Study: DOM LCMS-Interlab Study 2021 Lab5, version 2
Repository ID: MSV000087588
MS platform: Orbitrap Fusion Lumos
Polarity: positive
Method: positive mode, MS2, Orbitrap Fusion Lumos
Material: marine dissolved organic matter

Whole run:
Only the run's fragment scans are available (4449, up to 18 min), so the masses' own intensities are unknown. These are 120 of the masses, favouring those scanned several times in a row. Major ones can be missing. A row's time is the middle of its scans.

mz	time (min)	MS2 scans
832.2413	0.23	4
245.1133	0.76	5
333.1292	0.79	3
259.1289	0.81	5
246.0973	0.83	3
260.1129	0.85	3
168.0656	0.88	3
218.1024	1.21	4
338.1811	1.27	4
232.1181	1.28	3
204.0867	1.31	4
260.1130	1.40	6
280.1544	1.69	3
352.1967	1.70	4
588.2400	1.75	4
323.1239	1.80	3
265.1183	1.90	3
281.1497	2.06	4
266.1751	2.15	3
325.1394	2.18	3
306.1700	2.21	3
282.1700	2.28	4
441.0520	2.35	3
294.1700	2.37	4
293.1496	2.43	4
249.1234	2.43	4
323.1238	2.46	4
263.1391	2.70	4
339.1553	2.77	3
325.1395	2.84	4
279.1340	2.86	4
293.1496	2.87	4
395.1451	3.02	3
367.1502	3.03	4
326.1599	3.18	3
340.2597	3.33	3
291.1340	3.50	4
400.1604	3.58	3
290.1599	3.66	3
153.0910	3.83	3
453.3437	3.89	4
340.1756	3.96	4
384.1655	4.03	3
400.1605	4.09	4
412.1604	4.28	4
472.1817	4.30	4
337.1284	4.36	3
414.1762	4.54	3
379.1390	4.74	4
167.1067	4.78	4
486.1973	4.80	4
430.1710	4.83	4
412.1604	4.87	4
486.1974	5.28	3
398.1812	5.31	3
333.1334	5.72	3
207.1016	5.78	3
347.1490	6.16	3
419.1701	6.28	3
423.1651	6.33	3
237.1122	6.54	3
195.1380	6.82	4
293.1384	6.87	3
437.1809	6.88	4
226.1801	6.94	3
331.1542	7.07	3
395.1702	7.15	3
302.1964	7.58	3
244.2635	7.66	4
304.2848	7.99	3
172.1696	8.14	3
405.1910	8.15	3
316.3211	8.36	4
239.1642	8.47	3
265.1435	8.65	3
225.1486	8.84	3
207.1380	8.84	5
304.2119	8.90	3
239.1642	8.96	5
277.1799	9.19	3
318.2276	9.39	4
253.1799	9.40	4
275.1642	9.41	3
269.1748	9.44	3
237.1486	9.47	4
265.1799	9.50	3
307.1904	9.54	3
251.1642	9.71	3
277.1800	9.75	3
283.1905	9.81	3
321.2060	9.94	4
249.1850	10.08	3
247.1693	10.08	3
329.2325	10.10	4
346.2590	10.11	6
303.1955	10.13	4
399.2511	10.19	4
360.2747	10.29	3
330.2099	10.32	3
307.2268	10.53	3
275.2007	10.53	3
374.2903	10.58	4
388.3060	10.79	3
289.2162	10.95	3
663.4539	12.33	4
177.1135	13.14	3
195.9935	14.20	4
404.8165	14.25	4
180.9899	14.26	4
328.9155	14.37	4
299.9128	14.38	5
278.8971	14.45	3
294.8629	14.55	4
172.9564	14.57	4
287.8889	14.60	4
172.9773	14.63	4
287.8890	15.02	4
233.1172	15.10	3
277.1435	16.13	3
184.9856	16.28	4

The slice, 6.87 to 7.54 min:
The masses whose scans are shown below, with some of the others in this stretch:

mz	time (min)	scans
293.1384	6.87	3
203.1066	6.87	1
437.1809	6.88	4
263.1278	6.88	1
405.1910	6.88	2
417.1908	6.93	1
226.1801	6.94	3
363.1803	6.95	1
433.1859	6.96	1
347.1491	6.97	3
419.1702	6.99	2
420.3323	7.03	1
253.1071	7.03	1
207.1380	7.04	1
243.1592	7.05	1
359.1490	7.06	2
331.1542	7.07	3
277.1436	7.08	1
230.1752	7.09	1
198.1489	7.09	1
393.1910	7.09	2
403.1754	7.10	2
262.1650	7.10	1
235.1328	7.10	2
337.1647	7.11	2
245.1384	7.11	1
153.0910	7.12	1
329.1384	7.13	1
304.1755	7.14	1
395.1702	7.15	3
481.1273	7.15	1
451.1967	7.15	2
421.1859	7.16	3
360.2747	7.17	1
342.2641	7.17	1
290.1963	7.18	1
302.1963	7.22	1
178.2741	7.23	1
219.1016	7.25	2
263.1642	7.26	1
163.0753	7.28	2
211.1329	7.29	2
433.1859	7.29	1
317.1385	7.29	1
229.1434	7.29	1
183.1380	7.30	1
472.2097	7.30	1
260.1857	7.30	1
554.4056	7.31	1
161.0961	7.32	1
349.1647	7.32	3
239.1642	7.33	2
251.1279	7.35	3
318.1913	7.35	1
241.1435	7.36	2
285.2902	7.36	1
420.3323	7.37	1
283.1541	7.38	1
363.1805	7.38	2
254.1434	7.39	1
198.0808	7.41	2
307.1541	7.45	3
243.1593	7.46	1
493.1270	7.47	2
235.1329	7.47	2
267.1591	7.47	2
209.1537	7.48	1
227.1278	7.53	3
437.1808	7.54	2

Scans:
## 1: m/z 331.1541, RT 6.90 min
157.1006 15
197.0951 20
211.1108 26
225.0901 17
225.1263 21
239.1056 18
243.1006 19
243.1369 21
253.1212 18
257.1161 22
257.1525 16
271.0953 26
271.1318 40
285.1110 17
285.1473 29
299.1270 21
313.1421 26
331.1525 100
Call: Assigned product ions: 285.1473 C18H21O3+, 271.1318 C17H19O3+, 211.1108 C15H15O+. Ion formula C19H23O5+; adduct and structure open. May be an in-source fragment. (p = 1.00)

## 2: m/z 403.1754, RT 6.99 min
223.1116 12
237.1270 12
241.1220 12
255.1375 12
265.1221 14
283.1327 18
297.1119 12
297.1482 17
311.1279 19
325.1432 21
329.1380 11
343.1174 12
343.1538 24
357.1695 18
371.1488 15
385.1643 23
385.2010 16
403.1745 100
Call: Peaks explained: 385.1643 C22H25O6+, 343.1538 C20H23O5+, 325.1432 C20H21O4+. Ion formula C22H27O7+; adduct and structure open. (p = 1.00)

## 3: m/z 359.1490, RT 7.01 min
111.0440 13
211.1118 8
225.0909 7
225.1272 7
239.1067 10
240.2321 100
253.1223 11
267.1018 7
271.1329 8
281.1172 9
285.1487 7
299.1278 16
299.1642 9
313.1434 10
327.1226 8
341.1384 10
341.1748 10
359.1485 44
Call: Losses from the precursor: C2H4O2 to 299.1278. Peaks explained: 341.1384 C20H21O5+, 313.1434 C19H21O4+, 299.1278 C18H19O4+, 253.1223 C17H17O2+, 239.1067 C16H15O2+, 111.0440 C6H7O2+. Ion formula C20H23O6+; adduct and structure open.

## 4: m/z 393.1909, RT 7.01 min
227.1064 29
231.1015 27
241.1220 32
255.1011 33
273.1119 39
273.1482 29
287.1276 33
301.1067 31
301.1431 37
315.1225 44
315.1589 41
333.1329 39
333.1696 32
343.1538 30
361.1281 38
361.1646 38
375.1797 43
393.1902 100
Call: Assigned ions: 375.1797 C21H27O6+, 333.1329 C18H21O6+, 315.1589 C19H23O4+, 315.1225 C18H19O5+. Ion C21H29O7+, likely [M+H]+ of C21H28O7; structure open. (p = 0.76)

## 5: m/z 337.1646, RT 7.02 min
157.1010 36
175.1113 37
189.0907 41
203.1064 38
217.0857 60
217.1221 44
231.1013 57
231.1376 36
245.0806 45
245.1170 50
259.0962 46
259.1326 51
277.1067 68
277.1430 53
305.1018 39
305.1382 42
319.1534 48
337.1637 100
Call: Assigned product ions: 277.1430 C16H21O4+, 277.1067 C15H17O5+, 259.1326 C16H19O3+, 245.1170 C15H17O3+, 231.1013 C14H15O3+, 217.0857 C13H13O3+. Ion formula C18H25O6+; adduct and structure open. (p = 0.99)

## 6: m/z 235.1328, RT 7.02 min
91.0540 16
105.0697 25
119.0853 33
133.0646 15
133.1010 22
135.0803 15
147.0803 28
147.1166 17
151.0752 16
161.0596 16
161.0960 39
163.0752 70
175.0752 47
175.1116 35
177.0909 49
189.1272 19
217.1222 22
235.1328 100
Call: Assigned ions: 177.0909 C11H13O2+, 163.0752 C10H11O2+. Ion formula C14H19O3+; adduct and structure open. (p = 1.00)

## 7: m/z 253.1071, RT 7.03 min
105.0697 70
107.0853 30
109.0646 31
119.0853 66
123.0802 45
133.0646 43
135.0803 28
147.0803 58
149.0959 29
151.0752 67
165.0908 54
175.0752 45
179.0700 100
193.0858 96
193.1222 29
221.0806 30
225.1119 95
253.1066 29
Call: Peaks explained: 225.1119 C12H17O4+, 193.0858 C11H13O3+, 179.0700 C10H11O3+. Ion formula C13H17O5+; adduct and structure open. (p = 1.00)

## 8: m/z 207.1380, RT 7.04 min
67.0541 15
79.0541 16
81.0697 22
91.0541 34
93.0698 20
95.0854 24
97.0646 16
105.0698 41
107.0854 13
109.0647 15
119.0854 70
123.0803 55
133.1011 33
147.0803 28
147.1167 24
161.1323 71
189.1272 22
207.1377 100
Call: Fragments: 161.1323 C12H17+, 123.0803 C8H11O+, 119.0854 C9H11+. Ion formula C13H19O2+; adduct and structure open. (p = 1.00)

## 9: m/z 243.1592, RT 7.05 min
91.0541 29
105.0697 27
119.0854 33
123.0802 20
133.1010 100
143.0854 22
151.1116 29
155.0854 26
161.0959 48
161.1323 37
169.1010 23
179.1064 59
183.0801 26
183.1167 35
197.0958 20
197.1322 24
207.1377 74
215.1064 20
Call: Assigned ions: 207.1377 C13H19O2+, 133.1010 C10H13+. Ion C13H23O4+, likely [M+H]+ of C13H22O4; structure open. (p = 0.87)

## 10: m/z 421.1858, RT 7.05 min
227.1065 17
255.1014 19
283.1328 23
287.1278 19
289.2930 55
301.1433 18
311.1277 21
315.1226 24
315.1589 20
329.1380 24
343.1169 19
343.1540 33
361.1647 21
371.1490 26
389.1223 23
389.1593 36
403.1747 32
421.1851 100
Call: Losses from the precursor: H2O to 403.1747, CH4O to 389.1593, C2H4O2 to 361.1647. Fragment formulas: 403.1747 C22H27O7+, 389.1593 C21H25O7+, 371.1490 C21H23O6+, 343.1540 C20H23O5+, 329.1380 C19H21O5+, 315.1226 C18H19O5+. Ion C22H29O8+, likely [M+H]+ of C22H28O8; structure open. (p = 0.88).
Structure candidates for C22H28O8 [M+H]+, most likely first: COC(=O)C(CC=O)C1(C)CCC2C(=O)OC(c3ccoc3)CC2(C)C1C(=O)OC (0.07); COC1=C(OC)C(=O)C2(C)C(C1)CC1OC(=O)CC3C(CO)=C(OC)C(=O)C2C13C (0.07); none of these (0.86)

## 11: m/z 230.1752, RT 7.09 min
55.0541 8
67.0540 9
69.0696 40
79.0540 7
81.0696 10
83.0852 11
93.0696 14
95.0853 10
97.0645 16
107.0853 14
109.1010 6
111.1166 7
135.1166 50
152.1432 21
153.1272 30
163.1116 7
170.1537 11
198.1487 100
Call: Assigned ions: 198.1487 C11H20NO2+, 153.1272 C10H17O+, 152.1432 C10H18N+, 135.1166 C10H15+, 97.0645 C6H9O+, 69.0696 C5H9+. Ion C12H24NO3+, likely [M+H]+ of C12H23NO3; structure open. (p = 0.97) Class: Fatty Acyls.

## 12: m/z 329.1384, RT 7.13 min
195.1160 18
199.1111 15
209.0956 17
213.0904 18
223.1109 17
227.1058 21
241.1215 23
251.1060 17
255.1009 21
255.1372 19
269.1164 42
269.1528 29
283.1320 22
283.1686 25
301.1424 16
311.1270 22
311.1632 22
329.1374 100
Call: Fragments: 283.1320 C18H19O3+, 269.1164 C17H17O3+, 241.1215 C16H17O2+. Ion formula C19H21O5+; adduct and structure open. May be an in-source fragment. (p = 1.00)

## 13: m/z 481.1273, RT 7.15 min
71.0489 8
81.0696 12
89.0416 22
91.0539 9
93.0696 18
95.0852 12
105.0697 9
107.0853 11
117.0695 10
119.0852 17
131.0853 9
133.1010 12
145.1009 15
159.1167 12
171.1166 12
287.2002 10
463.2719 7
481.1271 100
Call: By mass alone: 159.1167 C12H15+, 145.1009 C11H13+, 133.1010 C10H13+, 119.0852 C9H11+, 93.0696 C7H9+. Formula candidates: C21H25N2O9S+ 0.20. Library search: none.

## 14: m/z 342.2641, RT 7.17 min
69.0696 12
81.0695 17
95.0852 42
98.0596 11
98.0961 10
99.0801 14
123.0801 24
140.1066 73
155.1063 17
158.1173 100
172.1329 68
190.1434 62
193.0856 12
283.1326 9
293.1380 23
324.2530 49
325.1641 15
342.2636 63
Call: Assigned ions: 190.1434 C9H20NO3+, 172.1329 C9H18NO2+, 158.1173 C8H16NO2+, 140.1066 C8H14NO+. Ion formula C19H36NO4+; adduct and structure open. (p = 1.00)

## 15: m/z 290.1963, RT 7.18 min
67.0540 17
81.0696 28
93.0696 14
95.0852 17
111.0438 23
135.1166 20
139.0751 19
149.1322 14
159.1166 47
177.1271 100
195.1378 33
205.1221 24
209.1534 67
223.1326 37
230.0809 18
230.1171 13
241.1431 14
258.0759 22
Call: Assigned ions: 209.1534 C13H21O2+, 177.1271 C12H17O+, 159.1166 C12H15+. Ion C14H28NO5+, likely [M+NH4]+ of C14H24O5; structure open. (p = 0.95)

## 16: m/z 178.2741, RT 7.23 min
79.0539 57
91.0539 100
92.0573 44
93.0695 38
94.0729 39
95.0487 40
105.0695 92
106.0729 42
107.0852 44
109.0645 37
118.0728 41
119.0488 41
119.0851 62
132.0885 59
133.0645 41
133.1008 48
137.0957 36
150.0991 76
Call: Formula: undetermined. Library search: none.

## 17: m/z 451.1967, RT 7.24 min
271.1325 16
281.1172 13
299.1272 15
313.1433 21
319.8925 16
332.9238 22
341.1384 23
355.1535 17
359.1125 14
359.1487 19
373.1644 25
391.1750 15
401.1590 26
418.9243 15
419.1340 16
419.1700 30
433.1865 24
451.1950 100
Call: Losses from the precursor: CH4O to 419.1700, C2H4O2 to 391.1750, C6H12O6 to 271.1325. Assigned ions: 419.1700 C22H27O8+, 401.1590 C22H25O7+, 373.1644 C21H25O6+, 359.1487 C20H23O6+, 341.1384 C20H21O5+, 313.1433 C19H21O4+. Ion formula probably C23H31O9+. (p = 0.81)

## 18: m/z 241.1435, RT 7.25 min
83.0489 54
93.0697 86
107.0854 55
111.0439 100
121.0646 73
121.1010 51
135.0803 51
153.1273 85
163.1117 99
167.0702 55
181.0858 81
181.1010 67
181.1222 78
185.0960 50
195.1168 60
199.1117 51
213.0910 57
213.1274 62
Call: Losses from the precursor: C2H4O2 to 181.1222. Fragment formulas: 181.1222 C11H17O2+, 181.0858 C10H13O3+, 163.1117 C11H15O+, 153.1273 C10H17O+, 111.0439 C6H7O2+, 93.0697 C7H9+. Ion formula probably C13H21O4+. (p = 0.90).
Structure candidates for C13H20O4 [M+H]+, most likely first: Xylariaopyrone B, CCCCCCC(=O)C1CC(OC)=CC(=O)O1 (0.10); methyl 7-(3-hydroxy-5-oxocyclopenten-1-yl)heptanoate, COC(=O)CCCCCCC1=CC(O)CC1=O (0.03); none of these (0.87)

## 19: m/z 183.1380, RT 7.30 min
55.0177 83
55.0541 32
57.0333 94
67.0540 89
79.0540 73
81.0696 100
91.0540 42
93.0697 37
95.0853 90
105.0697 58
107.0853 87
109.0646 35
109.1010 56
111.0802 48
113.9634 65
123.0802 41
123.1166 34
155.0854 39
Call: Assigned product ions: 107.0853 C8H11+, 95.0853 C7H11+, 81.0696 C6H9+, 67.0540 C5H7+, 57.0333 C3H5O+, 55.0177 C3H3O+. Ion formula C11H19O2+; adduct and structure open. (p = 1.00)

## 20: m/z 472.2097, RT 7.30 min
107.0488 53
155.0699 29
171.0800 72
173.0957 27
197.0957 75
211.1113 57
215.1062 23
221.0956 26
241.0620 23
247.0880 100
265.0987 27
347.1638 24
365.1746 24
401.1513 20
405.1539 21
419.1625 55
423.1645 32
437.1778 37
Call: Fragment formulas: 247.0880 C15H16ClO+, 211.1113 C15H15O+, 197.0957 C14H13O+, 171.0800 C12H11O+. Ion formula C23H35ClNO7+; adduct and structure open. (p = 0.91)

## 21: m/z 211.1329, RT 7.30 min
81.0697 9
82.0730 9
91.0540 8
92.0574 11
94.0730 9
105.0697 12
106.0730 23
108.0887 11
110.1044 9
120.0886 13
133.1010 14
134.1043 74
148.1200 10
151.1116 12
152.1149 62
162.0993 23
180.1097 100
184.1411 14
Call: Losses from the precursor: C2H4O2 to 151.1116. Ion C12H19O3+, likely [M+H]+ of C12H18O3; structure open. Much of the strong signal is not assigned to this ion.

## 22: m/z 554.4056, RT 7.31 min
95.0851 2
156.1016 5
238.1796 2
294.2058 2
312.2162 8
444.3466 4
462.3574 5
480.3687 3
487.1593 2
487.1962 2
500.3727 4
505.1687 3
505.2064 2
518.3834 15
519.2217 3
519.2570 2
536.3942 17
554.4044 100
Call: Fragments: 536.3942 C31H54NO6+, 518.3834 C31H52NO5+. Ion formula probably C31H56NO7+. (p = 0.64)

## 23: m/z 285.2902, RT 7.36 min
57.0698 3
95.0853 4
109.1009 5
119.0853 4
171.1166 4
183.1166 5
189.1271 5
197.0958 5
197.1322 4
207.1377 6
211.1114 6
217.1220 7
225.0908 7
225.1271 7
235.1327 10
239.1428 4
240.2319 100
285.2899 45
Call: Losses from the precursor: C2H7N to 240.2319. Tentatively N-[3-(Dimethylamino)propyl]dodecanamide, CCCCCCCCCCCC(=O)NCCCN(C)C or a related isomer (C17H36N2O, [M+H]+). (p = 0.65)

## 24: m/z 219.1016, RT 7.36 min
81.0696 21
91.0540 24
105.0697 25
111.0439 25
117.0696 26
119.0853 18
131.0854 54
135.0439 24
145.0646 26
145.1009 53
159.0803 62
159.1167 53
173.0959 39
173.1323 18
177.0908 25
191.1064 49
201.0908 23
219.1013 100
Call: Ion formula C13H15O3+; adduct and structure open. (p = 1.00)

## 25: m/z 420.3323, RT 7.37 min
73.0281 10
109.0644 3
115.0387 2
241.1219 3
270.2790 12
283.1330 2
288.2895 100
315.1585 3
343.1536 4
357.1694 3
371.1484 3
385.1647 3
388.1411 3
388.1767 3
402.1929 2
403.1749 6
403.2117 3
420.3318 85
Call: Losses from the precursor: C5H8O4 to 288.2895. Ion formula probably C22H46NO6+. This scan alone may not settle the call. (p = 0.79)

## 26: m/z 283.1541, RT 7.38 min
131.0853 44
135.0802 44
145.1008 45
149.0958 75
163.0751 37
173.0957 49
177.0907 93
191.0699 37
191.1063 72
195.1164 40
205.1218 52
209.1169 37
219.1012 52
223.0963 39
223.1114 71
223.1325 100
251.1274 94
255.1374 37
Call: Losses from the precursor: CH4O to 251.1274, C2H4O2 to 223.1325. Peaks explained: 251.1274 C14H19O4+, 223.1325 C13H19O3+. Ion C15H23O5+, likely [M+H]+ of C15H22O5; structure open. (p = 0.87)

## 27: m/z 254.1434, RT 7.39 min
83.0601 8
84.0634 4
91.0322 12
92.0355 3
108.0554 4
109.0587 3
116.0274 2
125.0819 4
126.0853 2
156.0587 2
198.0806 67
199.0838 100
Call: Losses from the precursor: C4H8 to 198.0806. Assigned ions: 198.0806 C7H12N5S+, 91.0322 C2H7N2S+, 83.0601 C4H7N2+. [M+H]+ of C11H19N5S; best candidate, uncertain: Irgarol, CSc1nc(NC2CC2)nc(NC(C)(C)C)n1. Much of the strong signal is not assigned to this ion.

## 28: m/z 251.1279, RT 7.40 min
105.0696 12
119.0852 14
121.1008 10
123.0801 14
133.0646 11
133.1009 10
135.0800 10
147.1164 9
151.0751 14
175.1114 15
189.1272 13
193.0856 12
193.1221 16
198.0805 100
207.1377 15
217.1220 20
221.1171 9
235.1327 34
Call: Losses from the precursor: CO2 to 207.1377, C5H8O4 to 119.0852, C6H10O4 to 105.0696. Assigned product ions: 207.1377 C13H19O2+, 193.1221 C12H17O2+, 175.1114 C12H15O+, 119.0852 C9H11+. Ion formula C14H19O4+; adduct and structure open. May be an in-source fragment.

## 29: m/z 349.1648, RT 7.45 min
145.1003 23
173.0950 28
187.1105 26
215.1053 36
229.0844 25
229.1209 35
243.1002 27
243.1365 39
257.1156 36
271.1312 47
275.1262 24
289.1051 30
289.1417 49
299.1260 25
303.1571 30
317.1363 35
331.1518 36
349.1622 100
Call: Losses from the precursor: C6H10O5 to 187.1105. Fragment formulas: 243.1365 C16H19O2+, 215.1053 C14H15O2+. Ion formula C19H25O6+; adduct and structure open. (p = 1.00)

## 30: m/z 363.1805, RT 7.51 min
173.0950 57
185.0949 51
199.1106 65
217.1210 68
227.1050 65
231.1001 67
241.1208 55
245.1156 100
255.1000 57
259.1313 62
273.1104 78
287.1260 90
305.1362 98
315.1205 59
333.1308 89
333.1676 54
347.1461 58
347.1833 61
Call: Losses from the precursor: C6H10O4 to 217.1210. Assigned product ions: 217.1210 C14H17O2+, 199.1106 C14H15O+, 185.0949 C13H13O+, 173.0950 C12H13O+. Ion C20H27O6+, likely [M+H]+ of C20H26O6; structure open.

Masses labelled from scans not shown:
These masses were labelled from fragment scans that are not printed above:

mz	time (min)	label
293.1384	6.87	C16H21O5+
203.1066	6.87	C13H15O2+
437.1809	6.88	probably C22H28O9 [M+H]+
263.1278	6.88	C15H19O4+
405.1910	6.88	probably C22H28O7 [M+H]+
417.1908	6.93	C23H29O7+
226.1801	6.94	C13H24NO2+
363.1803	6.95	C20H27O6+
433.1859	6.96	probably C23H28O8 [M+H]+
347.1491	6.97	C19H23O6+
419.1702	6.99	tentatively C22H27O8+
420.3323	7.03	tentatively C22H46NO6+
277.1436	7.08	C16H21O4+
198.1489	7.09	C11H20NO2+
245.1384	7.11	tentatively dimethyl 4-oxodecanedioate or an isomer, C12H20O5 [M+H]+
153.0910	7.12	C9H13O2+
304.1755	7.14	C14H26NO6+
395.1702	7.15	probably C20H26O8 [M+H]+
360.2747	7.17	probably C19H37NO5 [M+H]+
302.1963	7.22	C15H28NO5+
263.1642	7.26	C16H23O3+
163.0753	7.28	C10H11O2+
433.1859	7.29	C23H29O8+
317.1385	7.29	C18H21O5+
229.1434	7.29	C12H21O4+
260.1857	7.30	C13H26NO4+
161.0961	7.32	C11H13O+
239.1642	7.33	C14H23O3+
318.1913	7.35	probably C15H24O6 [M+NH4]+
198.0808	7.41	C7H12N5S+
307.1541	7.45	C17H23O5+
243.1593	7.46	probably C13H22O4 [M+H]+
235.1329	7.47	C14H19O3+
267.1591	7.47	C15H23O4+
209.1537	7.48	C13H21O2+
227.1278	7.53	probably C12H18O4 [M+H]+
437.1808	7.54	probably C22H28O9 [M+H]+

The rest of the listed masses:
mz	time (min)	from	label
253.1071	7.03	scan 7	C13H17O5+
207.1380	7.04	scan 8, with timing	probably [M+H-2H2O]+ of the molecule that gives 243.1592 (C13H22O4)
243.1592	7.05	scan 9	probably C13H22O4 [M+H]+
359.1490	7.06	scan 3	probably C20H23O6+
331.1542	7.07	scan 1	C19H23O5+
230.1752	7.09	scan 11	probably C12H23NO3 [M+H]+
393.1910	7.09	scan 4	probably C21H28O7 [M+H]+
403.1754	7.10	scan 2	C22H27O7+
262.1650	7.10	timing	probably [M+NH4]+ of the molecule that gives 245.1384 (tentatively dimethyl 4-oxodecanedioate or an isomer)
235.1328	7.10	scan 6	C14H19O3+
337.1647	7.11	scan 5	C18H25O6+
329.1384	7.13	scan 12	C19H21O5+
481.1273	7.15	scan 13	unlabelled
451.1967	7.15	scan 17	tentatively C23H31O9+
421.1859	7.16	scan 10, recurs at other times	probably C22H28O8 [M+H]+ (perhaps background, or a peak's tail)
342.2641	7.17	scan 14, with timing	probably [M+H-H2O]+ of the molecule that gives 360.2747 (C19H37NO5)
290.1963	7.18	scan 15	probably C14H24O5 [M+NH4]+
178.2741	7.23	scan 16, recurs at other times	unlabelled (perhaps background, or a peak's tail)
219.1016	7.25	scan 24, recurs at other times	C13H15O3+ (perhaps background, or a peak's tail)
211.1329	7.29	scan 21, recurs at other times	probably C12H18O3 [M+H]+ (the spectrum may be mixed) (perhaps background, or a peak's tail)
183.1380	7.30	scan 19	C11H19O2+
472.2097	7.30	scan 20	C23H35ClNO7+
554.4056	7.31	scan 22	tentatively C31H56NO7+
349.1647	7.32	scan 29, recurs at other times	C19H25O6+ (perhaps background, or a peak's tail)
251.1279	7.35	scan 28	probably C14H19O4+
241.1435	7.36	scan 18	tentatively C13H21O4+
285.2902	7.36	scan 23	tentatively N-[3-(Dimethylamino)propyl]dodecanamide or an isomer, C17H36N2O [M+H]+, usually a lab contaminant
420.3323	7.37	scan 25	tentatively C22H46NO6+
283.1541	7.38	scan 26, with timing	probably [M+H-H2O]+ of the molecule that gives 318.1913 (C15H24O6)
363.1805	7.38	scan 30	probably C20H26O6 [M+H]+
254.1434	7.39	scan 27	tentatively Irgarol, C11H19N5S [M+H]+ (the spectrum may be mixed)
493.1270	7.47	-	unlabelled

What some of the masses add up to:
- At 7.05 min, 2 masses probably come from one molecule, C13H22O4: 243.1592 [M+H]+ and 207.1380 [M+H-2H2O]+.
- At 7.11 min, 2 masses probably come from one molecule, tentatively dimethyl 4-oxodecanedioate or an isomer (C12H20O5): 245.1384 [M+H]+ and 262.1650 [M+NH4]+.
- At 7.17 min, 2 masses probably come from one molecule, C19H37NO5: 360.2747 [M+H]+ and 342.2641 [M+H-H2O]+.
- At 7.35 min, 2 masses probably come from one molecule, C15H24O6: 318.1913 [M+NH4]+ and 283.1541 [M+H-H2O]+.